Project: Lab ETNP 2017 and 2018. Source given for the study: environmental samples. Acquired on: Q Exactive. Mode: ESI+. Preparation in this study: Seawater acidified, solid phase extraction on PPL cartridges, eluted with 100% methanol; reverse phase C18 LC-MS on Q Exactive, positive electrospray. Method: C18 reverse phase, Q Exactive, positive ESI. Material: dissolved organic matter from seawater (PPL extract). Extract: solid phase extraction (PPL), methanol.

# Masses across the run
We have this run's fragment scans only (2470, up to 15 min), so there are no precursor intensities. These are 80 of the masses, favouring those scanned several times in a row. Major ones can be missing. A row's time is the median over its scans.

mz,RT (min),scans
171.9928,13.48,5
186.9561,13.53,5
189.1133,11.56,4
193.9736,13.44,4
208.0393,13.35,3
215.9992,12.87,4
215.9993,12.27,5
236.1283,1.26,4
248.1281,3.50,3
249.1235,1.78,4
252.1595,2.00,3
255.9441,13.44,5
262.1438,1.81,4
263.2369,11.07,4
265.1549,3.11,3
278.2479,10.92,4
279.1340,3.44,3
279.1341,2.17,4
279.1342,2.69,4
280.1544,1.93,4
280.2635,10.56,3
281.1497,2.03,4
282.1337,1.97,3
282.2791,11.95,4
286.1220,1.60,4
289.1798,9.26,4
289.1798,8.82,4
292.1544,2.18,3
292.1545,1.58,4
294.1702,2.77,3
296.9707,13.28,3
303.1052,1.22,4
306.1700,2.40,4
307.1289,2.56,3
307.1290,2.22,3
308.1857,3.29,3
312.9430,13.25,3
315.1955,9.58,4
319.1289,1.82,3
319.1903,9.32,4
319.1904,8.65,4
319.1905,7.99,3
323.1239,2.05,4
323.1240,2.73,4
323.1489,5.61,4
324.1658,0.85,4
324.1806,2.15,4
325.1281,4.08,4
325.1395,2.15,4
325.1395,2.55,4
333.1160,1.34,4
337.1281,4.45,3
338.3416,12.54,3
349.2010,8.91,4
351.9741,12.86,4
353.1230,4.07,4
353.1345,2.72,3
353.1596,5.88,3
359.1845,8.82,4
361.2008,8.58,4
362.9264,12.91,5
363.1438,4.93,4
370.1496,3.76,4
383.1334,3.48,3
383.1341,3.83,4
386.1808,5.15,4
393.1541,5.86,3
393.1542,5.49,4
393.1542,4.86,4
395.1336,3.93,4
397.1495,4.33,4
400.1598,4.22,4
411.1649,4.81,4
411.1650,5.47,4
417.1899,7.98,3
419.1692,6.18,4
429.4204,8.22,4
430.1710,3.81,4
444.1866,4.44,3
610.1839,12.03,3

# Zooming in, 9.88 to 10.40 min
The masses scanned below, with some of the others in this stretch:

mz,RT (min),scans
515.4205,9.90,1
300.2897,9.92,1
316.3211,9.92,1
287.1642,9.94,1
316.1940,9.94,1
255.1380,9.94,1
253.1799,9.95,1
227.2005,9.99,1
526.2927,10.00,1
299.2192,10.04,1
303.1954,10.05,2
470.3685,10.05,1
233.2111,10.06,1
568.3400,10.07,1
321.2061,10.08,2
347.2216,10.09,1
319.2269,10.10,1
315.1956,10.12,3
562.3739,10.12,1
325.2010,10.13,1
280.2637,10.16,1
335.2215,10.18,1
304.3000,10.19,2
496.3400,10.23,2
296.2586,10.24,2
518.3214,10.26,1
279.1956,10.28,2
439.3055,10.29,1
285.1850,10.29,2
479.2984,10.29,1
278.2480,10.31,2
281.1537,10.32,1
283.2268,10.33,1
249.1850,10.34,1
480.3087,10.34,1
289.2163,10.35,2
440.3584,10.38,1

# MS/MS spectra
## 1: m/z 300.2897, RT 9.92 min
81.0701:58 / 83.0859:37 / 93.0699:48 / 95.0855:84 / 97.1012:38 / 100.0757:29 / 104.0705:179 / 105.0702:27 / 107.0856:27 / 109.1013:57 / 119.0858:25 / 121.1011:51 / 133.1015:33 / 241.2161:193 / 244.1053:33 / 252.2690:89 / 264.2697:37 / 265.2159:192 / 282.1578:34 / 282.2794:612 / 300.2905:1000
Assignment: C18H38NO2+; most likely C18H37NO2 as [M+H]+. No structure assigned.
Annotated peaks:
81.0701 = C6H9+
83.0859 = C6H11+
93.0699 = C7H9+
95.0855 = C7H11+
97.1012 = C7H13+
100.0757 = C5H10NO+
104.0705 = C4H10NO2+
105.0702 = C8H9+
107.0856 = C8H11+
109.1013 = C8H13+
119.0858 = C9H11+
121.1011 = C9H13+
133.1015 = C10H13+
241.2161 = C15H29O2+ loss of C3H9N
252.2690 = C17H34N+ loss of CH4O2
264.2697 = C18H34N+ loss of 2 H2O
282.2794 = C18H36NO+ loss of H2O
300.2905 = precursor

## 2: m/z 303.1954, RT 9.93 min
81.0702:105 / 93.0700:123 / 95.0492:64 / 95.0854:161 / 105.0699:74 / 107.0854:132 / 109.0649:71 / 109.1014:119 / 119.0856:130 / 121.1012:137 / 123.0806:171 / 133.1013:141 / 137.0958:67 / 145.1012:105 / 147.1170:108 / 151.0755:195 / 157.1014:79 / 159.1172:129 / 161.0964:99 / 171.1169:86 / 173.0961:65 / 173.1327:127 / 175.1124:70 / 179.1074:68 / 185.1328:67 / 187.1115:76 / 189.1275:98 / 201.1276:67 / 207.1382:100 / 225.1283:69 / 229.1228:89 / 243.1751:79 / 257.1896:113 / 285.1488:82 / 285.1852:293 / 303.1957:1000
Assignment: The ion is C19H27O3+.
Annotated peaks:
81.0702 = C6H9+
93.0700 = C7H9+
95.0492 = C6H7O+
95.0854 = C7H11+
105.0699 = C8H9+
107.0854 = C8H11+
109.0649 = C7H9O+
109.1014 = C8H13+
119.0856 = C9H11+
121.1012 = C9H13+
123.0806 = C8H11O+
133.1013 = C10H13+
137.0958 = C9H13O+
147.1170 = C11H15+
151.0755 = C9H11O2+
157.1014 = C12H13+
159.1172 = C12H15+
161.0964 = C11H13O+
171.1169 = C13H15+
173.0961 = C12H13O+
173.1327 = C13H17+
175.1124 = C12H15O+
179.1074 = C11H15O2+
185.1328 = C14H17+
187.1115 = C13H15O+
189.1275 = C13H17O+
201.1276 = C14H17O+
207.1382 = C13H19O2+ loss of C6H8O
225.1283 = C16H17O+
229.1228 = C15H17O2+ loss of C4H10O
243.1751 = C17H23O+ loss of C2H4O2
257.1896 = C18H25O+ loss of CH2O2
285.1852 = C19H25O2+ loss of H2O
303.1957 = precursor

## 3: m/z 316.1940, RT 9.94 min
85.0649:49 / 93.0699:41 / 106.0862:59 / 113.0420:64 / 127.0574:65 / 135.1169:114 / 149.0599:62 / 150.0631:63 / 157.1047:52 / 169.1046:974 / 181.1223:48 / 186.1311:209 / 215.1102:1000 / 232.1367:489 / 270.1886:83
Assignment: C16H30NO3S+; most likely C16H29NO3S as [M+H]+. No structure assigned.
Annotated peaks:
85.0649 = C5H9O+
93.0699 = C7H9+
106.0862 = C4H12NO2+
113.0420 = C6H9S+
127.0574 = C7H11S+
135.1169 = C10H15+
149.0599 = C9H9O2+
157.1047 = C9H17S+
169.1046 = C10H17S+
181.1223 = C11H17O2+
186.1311 = C10H20NS+
215.1102 = C11H19O2S+
232.1367 = C11H22NO2S+ loss of C5H8O
270.1886 = C15H28NOS+ loss of CH2O2

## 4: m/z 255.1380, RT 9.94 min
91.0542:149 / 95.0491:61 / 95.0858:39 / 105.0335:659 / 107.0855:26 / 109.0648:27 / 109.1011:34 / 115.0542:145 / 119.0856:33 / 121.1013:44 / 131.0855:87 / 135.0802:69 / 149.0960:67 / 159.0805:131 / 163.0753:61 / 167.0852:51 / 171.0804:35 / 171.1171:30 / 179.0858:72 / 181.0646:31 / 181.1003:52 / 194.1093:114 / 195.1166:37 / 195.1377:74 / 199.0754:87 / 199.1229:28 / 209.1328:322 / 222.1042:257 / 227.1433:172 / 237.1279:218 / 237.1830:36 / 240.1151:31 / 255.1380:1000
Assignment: The ion is C17H19O2+.
Annotated peaks:
91.0542 = C7H7+
95.0491 = C6H7O+
95.0858 = C7H11+
105.0335 = C7H5O+
107.0855 = C8H11+
109.0648 = C7H9O+
109.1011 = C8H13+
115.0542 = C9H7+
119.0856 = C9H11+
121.1013 = C9H13+
131.0855 = C10H11+
135.0802 = C9H11O+
149.0960 = C10H13O+
159.0805 = C11H11O+ loss of C6H8O
163.0753 = C10H11O2+ loss of C7H8
167.0852 = C13H11+ loss of C4H8O2
171.0804 = C12H11O+ loss of C5H8O
171.1171 = C13H15+ loss of C4H4O2
179.0858 = C14H11+ loss of C3H8O2
181.0646 = C13H9O+ loss of C4H10O
181.1003 = C14H13+ loss of C3H6O2
194.1093 = C15H14+•
195.1166 = C15H15+ loss of C2H4O2
199.0754 = C13H11O2+ loss of C4H8
209.1328 = C16H17+ loss of CH2O2
222.1042 = C16H14O+•
227.1433 = C16H19O+ loss of CO
237.1279 = C17H17O+ loss of H2O
255.1380 = precursor

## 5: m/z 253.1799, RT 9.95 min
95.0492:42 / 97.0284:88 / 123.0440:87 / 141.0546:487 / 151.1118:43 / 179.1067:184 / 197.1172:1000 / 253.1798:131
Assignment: C15H25O3+; most likely C15H24O3 as [M+H]+. No structure assigned.
Annotated peaks:
95.0492 = C6H7O+
97.0284 = C5H5O2+
123.0440 = C7H7O2+
141.0546 = C7H9O3+
151.1118 = C10H15O+
179.1067 = C11H15O2+ loss of C4H10O
197.1172 = C11H17O3+ loss of C4H8
253.1798 = precursor
Structure candidates for C15H24O3 [M+H]+, most likely first:
9% 5,7-ditert-butyl-8-oxabicyclo[3.2.1]octane-3,6-dione, CC(C)(C)C1C(=O)C2(C(C)(C)C)CC(=O)CC1O2
4% CC(C)(C)CC(=O)C=CC=CC(=O)OC(C)(C)C (in silico)
87% something else

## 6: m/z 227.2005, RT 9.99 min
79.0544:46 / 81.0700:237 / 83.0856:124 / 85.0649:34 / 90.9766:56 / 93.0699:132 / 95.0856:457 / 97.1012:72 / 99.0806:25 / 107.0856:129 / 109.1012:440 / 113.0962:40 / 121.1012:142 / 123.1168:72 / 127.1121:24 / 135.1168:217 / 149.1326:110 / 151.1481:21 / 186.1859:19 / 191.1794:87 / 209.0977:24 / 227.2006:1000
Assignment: The ion is C14H27O2+.
Annotated peaks:
79.0544 = C6H7+
81.0700 = C6H9+
83.0856 = C6H11+
85.0649 = C5H9O+
93.0699 = C7H9+
95.0856 = C7H11+
97.1012 = C7H13+
99.0806 = C6H11O+
107.0856 = C8H11+
109.1012 = C8H13+
113.0962 = C7H13O+
121.1012 = C9H13+
123.1168 = C9H15+
127.1121 = C8H15O+
149.1326 = C11H17+
151.1481 = C11H19+ loss of C3H8O2
191.1794 = C14H23+ loss of 2 H2O
227.2006 = precursor

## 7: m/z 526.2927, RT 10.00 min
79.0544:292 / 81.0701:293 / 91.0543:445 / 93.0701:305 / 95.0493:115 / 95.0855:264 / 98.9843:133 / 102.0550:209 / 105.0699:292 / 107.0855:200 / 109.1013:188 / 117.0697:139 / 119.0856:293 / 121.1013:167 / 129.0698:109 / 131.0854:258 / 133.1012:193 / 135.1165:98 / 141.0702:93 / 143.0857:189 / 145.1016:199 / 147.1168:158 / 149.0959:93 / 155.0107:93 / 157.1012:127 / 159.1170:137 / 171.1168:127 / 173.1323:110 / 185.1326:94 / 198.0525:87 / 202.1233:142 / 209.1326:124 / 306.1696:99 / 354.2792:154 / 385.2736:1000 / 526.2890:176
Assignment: [M+H]+ of LPE 22:6, C27H44NO7P (rule-based lipid annotation). Double-bond position and branching are not determined.
Annotated peaks:
79.0544 = C6H7+
81.0701 = C6H9+
91.0543 = C7H7+
93.0701 = C7H9+
95.0493 = C6H7O+
95.0855 = C7H11+
98.9843 = H4O4P+
102.0550 = C4H8NO2+
105.0699 = C8H9+
107.0855 = C8H11+
109.1013 = C8H13+
117.0697 = C9H9+
119.0856 = C9H11+
121.1013 = C9H13+
129.0698 = C10H9+
131.0854 = C10H11+
133.1012 = C10H13+
135.1165 = C10H15+
141.0702 = C11H9+
143.0857 = C11H11+
147.1168 = C11H15+
149.0959 = C10H13O+
155.0107 = C3H8O5P+
157.1012 = C12H13+
159.1170 = C12H15+
171.1168 = C13H15+
173.1323 = C13H17+
185.1326 = C14H17+
198.0525 = C5H13NO5P+
202.1233 = C13H16NO+
209.1326 = C16H17+
306.1696 = C17H24NO4+
354.2792 = C24H36NO+
385.2736 = C25H37O3+
526.2890 = precursor

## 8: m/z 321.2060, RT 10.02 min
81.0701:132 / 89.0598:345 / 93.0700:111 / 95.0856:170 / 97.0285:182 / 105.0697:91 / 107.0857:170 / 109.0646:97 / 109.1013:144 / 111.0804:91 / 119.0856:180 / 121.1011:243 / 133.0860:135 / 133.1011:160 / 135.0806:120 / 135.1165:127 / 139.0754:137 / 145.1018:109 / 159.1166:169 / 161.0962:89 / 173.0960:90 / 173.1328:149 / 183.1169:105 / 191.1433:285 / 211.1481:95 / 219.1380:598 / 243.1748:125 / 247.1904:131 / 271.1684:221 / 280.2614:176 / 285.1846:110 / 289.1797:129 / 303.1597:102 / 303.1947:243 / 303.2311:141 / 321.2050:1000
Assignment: C19H29O4+; most likely C19H28O4 as [M+H]+. No structure assigned.
Annotated peaks:
81.0701 = C6H9+
93.0700 = C7H9+
95.0856 = C7H11+
97.0285 = C5H5O2+
105.0697 = C8H9+
107.0857 = C8H11+
109.0646 = C7H9O+
109.1013 = C8H13+
111.0804 = C7H11O+
119.0856 = C9H11+
121.1011 = C9H13+
133.1011 = C10H13+
135.0806 = C9H11O+
135.1165 = C10H15+
139.0754 = C8H11O2+
159.1166 = C12H15+
161.0962 = C11H13O+
173.0960 = C12H13O+
173.1328 = C13H17+
191.1433 = C13H19O+
211.1481 = C16H19+
219.1380 = C14H19O2+
243.1748 = C17H23O+ loss of C2H6O3
285.1846 = C19H25O2+ loss of 2 H2O
289.1797 = C18H25O3+ loss of CH4O
303.1947 = C19H27O3+ loss of H2O
321.2050 = precursor

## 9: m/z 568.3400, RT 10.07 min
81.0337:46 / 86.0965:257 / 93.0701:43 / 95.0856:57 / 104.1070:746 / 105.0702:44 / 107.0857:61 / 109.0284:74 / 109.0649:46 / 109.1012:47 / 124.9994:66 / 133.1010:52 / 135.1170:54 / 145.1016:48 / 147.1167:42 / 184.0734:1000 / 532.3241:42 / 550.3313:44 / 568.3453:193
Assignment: Level 3: LPC 22:6 | C30H50NO7P | [M+H]+. The chain is known only by its carbons and double bonds.
Annotated peaks:
81.0337 = C5H5O+
86.0965 = C5H12N+
93.0701 = C7H9+
95.0856 = C7H11+
104.1070 = C5H14NO+
105.0702 = C8H9+
107.0857 = C8H11+
109.0284 = C6H5O2+
109.0649 = C7H9O+
109.1012 = C8H13+
124.9994 = C2H6O4P+
133.1010 = C10H13+
135.1170 = C10H15+
147.1167 = C11H15+
184.0734 = C5H15NO4P+
568.3453 = precursor

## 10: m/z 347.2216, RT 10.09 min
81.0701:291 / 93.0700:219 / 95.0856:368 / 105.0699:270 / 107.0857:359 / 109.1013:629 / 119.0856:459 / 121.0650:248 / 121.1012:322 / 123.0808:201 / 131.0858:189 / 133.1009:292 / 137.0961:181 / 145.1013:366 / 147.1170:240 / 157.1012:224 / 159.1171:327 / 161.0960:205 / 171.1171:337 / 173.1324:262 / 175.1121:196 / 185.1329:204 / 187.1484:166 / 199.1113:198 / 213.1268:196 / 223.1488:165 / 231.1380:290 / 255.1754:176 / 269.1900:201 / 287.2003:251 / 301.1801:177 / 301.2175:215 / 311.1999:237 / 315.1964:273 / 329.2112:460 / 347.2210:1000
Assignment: The ion is C21H31O4+.
Annotated peaks:
81.0701 = C6H9+
93.0700 = C7H9+
95.0856 = C7H11+
105.0699 = C8H9+
107.0857 = C8H11+
109.1013 = C8H13+
119.0856 = C9H11+
121.0650 = C8H9O+
121.1012 = C9H13+
123.0808 = C8H11O+
131.0858 = C10H11+
133.1009 = C10H13+
137.0961 = C9H13O+
147.1170 = C11H15+
157.1012 = C12H13+
159.1171 = C12H15+
161.0960 = C11H13O+
171.1171 = C13H15+
173.1324 = C13H17+
175.1121 = C12H15O+
185.1329 = C14H17+
187.1484 = C14H19+
199.1113 = C14H15O+
213.1268 = C15H17O+
231.1380 = C15H19O2+
255.1754 = C18H23O+ loss of C3H8O3
269.1900 = C19H25O+ loss of C2H6O3
287.2003 = C19H27O2+ loss of C2H4O2
301.1801 = C19H25O3+ loss of C2H6O
311.1999 = C21H27O2+ loss of 2 H2O
315.1964 = C20H27O3+ loss of CH4O
329.2112 = C21H29O3+ loss of H2O
347.2210 = precursor

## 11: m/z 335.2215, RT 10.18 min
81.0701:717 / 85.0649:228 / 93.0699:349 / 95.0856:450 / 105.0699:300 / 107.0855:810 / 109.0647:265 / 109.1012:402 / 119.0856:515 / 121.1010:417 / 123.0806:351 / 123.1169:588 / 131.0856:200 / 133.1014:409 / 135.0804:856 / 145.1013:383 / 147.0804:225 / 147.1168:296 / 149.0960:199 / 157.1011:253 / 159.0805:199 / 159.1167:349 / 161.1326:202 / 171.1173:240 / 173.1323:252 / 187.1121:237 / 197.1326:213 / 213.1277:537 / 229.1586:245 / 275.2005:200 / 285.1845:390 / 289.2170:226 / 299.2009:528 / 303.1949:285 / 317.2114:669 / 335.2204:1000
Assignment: The ion is C20H31O4+.
Annotated peaks:
81.0701 = C6H9+
85.0649 = C5H9O+
93.0699 = C7H9+
95.0856 = C7H11+
105.0699 = C8H9+
107.0855 = C8H11+
109.0647 = C7H9O+
109.1012 = C8H13+
119.0856 = C9H11+
121.1010 = C9H13+
123.0806 = C8H11O+
123.1169 = C9H15+
131.0856 = C10H11+
133.1014 = C10H13+
135.0804 = C9H11O+
147.0804 = C10H11O+
147.1168 = C11H15+
149.0960 = C10H13O+
157.1011 = C12H13+
159.0805 = C11H11O+
159.1167 = C12H15+
161.1326 = C12H17+
171.1173 = C13H15+
173.1323 = C13H17+
187.1121 = C13H15O+
229.1586 = C16H21O+
275.2005 = C18H27O2+ loss of C2H4O2
285.1845 = C19H25O2+
289.2170 = C19H29O2+ loss of CH2O2
299.2009 = C20H27O2+ loss of 2 H2O
303.1949 = C19H27O3+ loss of CH4O
317.2114 = C20H29O3+ loss of H2O
335.2204 = precursor

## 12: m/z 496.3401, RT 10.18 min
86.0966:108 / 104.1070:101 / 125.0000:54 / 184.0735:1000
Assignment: LPC 16:0, C24H50NO7P, [M+H]+; lysophosphatidylcholine by its class-specific fragments. The spectrum gives chain length, not branching or attachment site.
Annotated peaks:
86.0966 = C5H12N+
104.1070 = C5H14NO+
125.0000 = C2H6O4P+
184.0735 = C5H15NO4P+

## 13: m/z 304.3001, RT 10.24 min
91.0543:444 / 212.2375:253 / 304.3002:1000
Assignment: Benzododecinium, CCCCCCCCCCCC[N+](C)(C)Cc1ccccc1 or a close isomer (C21H38N, [M]+).
Annotated peaks:
91.0543 = C7H7+
212.2375 = C14H30N+ loss of C7H8
304.3002 = precursor

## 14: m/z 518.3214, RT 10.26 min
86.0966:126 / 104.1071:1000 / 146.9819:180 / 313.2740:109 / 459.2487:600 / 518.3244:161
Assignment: Appears at about the same time as scan 12, and together they fit one molecule, C24H50NO7P, as [M+H]+ there and [M+Na]+ here. LPC 16:0, C24H50NO7P, [M+Na]+ (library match). Branching and the place of the chain on the backbone are not determined.
Annotated peaks:
86.0966 = C5H12N+
104.1071 = C5H14NO+
146.9819 = C2H5NaO4P+
313.2740 = C19H37O3+
459.2487 = C21H41NaO7P+ loss of C3H9N
518.3244 = precursor

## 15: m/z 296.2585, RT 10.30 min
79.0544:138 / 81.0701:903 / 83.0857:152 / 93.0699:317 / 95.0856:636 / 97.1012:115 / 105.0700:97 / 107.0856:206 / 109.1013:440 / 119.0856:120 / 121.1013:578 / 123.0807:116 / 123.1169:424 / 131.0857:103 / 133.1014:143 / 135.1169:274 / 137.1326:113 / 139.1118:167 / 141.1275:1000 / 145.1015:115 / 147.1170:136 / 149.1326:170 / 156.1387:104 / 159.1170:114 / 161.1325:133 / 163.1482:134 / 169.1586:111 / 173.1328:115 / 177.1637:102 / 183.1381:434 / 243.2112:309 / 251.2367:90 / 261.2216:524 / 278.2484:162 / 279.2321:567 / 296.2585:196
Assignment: The ion is C18H34NO2+.
Annotated peaks:
79.0544 = C6H7+
81.0701 = C6H9+
83.0857 = C6H11+
93.0699 = C7H9+
95.0856 = C7H11+
97.1012 = C7H13+
105.0700 = C8H9+
107.0856 = C8H11+
109.1013 = C8H13+
119.0856 = C9H11+
121.1013 = C9H13+
123.0807 = C8H11O+
123.1169 = C9H15+
131.0857 = C10H11+
133.1014 = C10H13+
135.1169 = C10H15+
137.1326 = C10H17+
139.1118 = C9H15O+
141.1275 = C9H17O+
147.1170 = C11H15+
149.1326 = C11H17+
156.1387 = C9H18NO+
159.1170 = C12H15+
161.1325 = C12H17+
163.1482 = C12H19+
169.1586 = C11H21O+
177.1637 = C13H21+
183.1381 = C11H19O2+
243.2112 = C18H27+ loss of 2 H2O + NH3
251.2367 = C17H31O+ loss of CH3NO
261.2216 = C18H29O+ loss of H2O + NH3
278.2484 = C18H32NO+ loss of H2O
279.2321 = C18H31O2+ loss of NH3
296.2585 = precursor

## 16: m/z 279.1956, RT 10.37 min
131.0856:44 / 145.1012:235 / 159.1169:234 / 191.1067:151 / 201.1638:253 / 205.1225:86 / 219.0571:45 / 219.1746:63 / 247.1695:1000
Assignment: The ion is C17H27O3+.
Annotated peaks:
131.0856 = C10H11+
159.1169 = C12H15+
191.1067 = C12H15O2+ loss of C5H12O
201.1638 = C15H21+ loss of C2H6O3
205.1225 = C13H17O2+ loss of C4H10O
219.1746 = C15H23O+ loss of C2H4O2
247.1695 = C16H23O2+ loss of CH4O

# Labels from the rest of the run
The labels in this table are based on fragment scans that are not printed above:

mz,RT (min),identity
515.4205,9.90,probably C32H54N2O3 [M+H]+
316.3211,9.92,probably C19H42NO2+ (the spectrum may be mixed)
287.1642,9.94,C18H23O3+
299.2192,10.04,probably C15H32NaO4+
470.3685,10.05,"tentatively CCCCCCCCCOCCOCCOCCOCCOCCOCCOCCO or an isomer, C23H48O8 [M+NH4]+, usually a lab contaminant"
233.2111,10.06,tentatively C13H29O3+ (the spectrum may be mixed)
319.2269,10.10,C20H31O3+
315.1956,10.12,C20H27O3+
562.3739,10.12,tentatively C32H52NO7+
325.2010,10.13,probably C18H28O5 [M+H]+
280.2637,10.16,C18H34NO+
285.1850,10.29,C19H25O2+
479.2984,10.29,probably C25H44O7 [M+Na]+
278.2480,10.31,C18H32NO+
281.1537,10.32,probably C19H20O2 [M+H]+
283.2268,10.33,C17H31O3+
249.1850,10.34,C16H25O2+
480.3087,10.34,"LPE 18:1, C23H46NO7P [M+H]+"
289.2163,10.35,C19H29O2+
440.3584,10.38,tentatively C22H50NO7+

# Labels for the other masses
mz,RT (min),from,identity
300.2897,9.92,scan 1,probably C18H37NO2 [M+H]+
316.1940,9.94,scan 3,probably C16H29NO3S [M+H]+
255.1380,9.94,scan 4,C17H19O2+
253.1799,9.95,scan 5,probably C15H24O3 [M+H]+
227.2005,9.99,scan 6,C14H27O2+
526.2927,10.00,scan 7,"LPE 22:6, C27H44NO7P [M+H]+"
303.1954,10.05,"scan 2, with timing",probably [M+H-H2O]+ of the molecule that gives 321.2061 (C19H28O4)
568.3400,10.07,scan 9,"LPC 22:6, C30H50NO7P [M+H]+"
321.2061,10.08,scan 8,probably C19H28O4 [M+H]+
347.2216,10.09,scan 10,C21H31O4+
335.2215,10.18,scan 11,C20H31O4+
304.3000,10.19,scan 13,"Benzododecinium or an isomer, C21H38N [M]+, usually a lab contaminant"
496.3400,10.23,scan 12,"LPC 16:0, C24H50NO7P [M+H]+"
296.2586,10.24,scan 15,C18H34NO2+
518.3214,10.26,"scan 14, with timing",probably [M+Na]+ of the molecule that gives 496.3400 (LPC 16:0)
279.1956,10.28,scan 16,C17H27O3+
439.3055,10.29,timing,probably [M+H-H2O]+ of the molecule that gives 479.2984 (C25H44O7)

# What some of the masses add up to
- At 10.08 min, 2 masses probably come from one molecule, C19H28O4: 321.2061 [M+H]+ and 303.1954 [M+H-H2O]+.
- At 10.23 min, 2 masses probably come from one molecule, LPC 16:0 (C24H50NO7P): 496.3400 [M+H]+ and 518.3214 [M+Na]+.
- At 10.29 min, 2 masses probably come from one molecule, C25H44O7: 479.2984 [M+Na]+ and 439.3055 [M+H-H2O]+.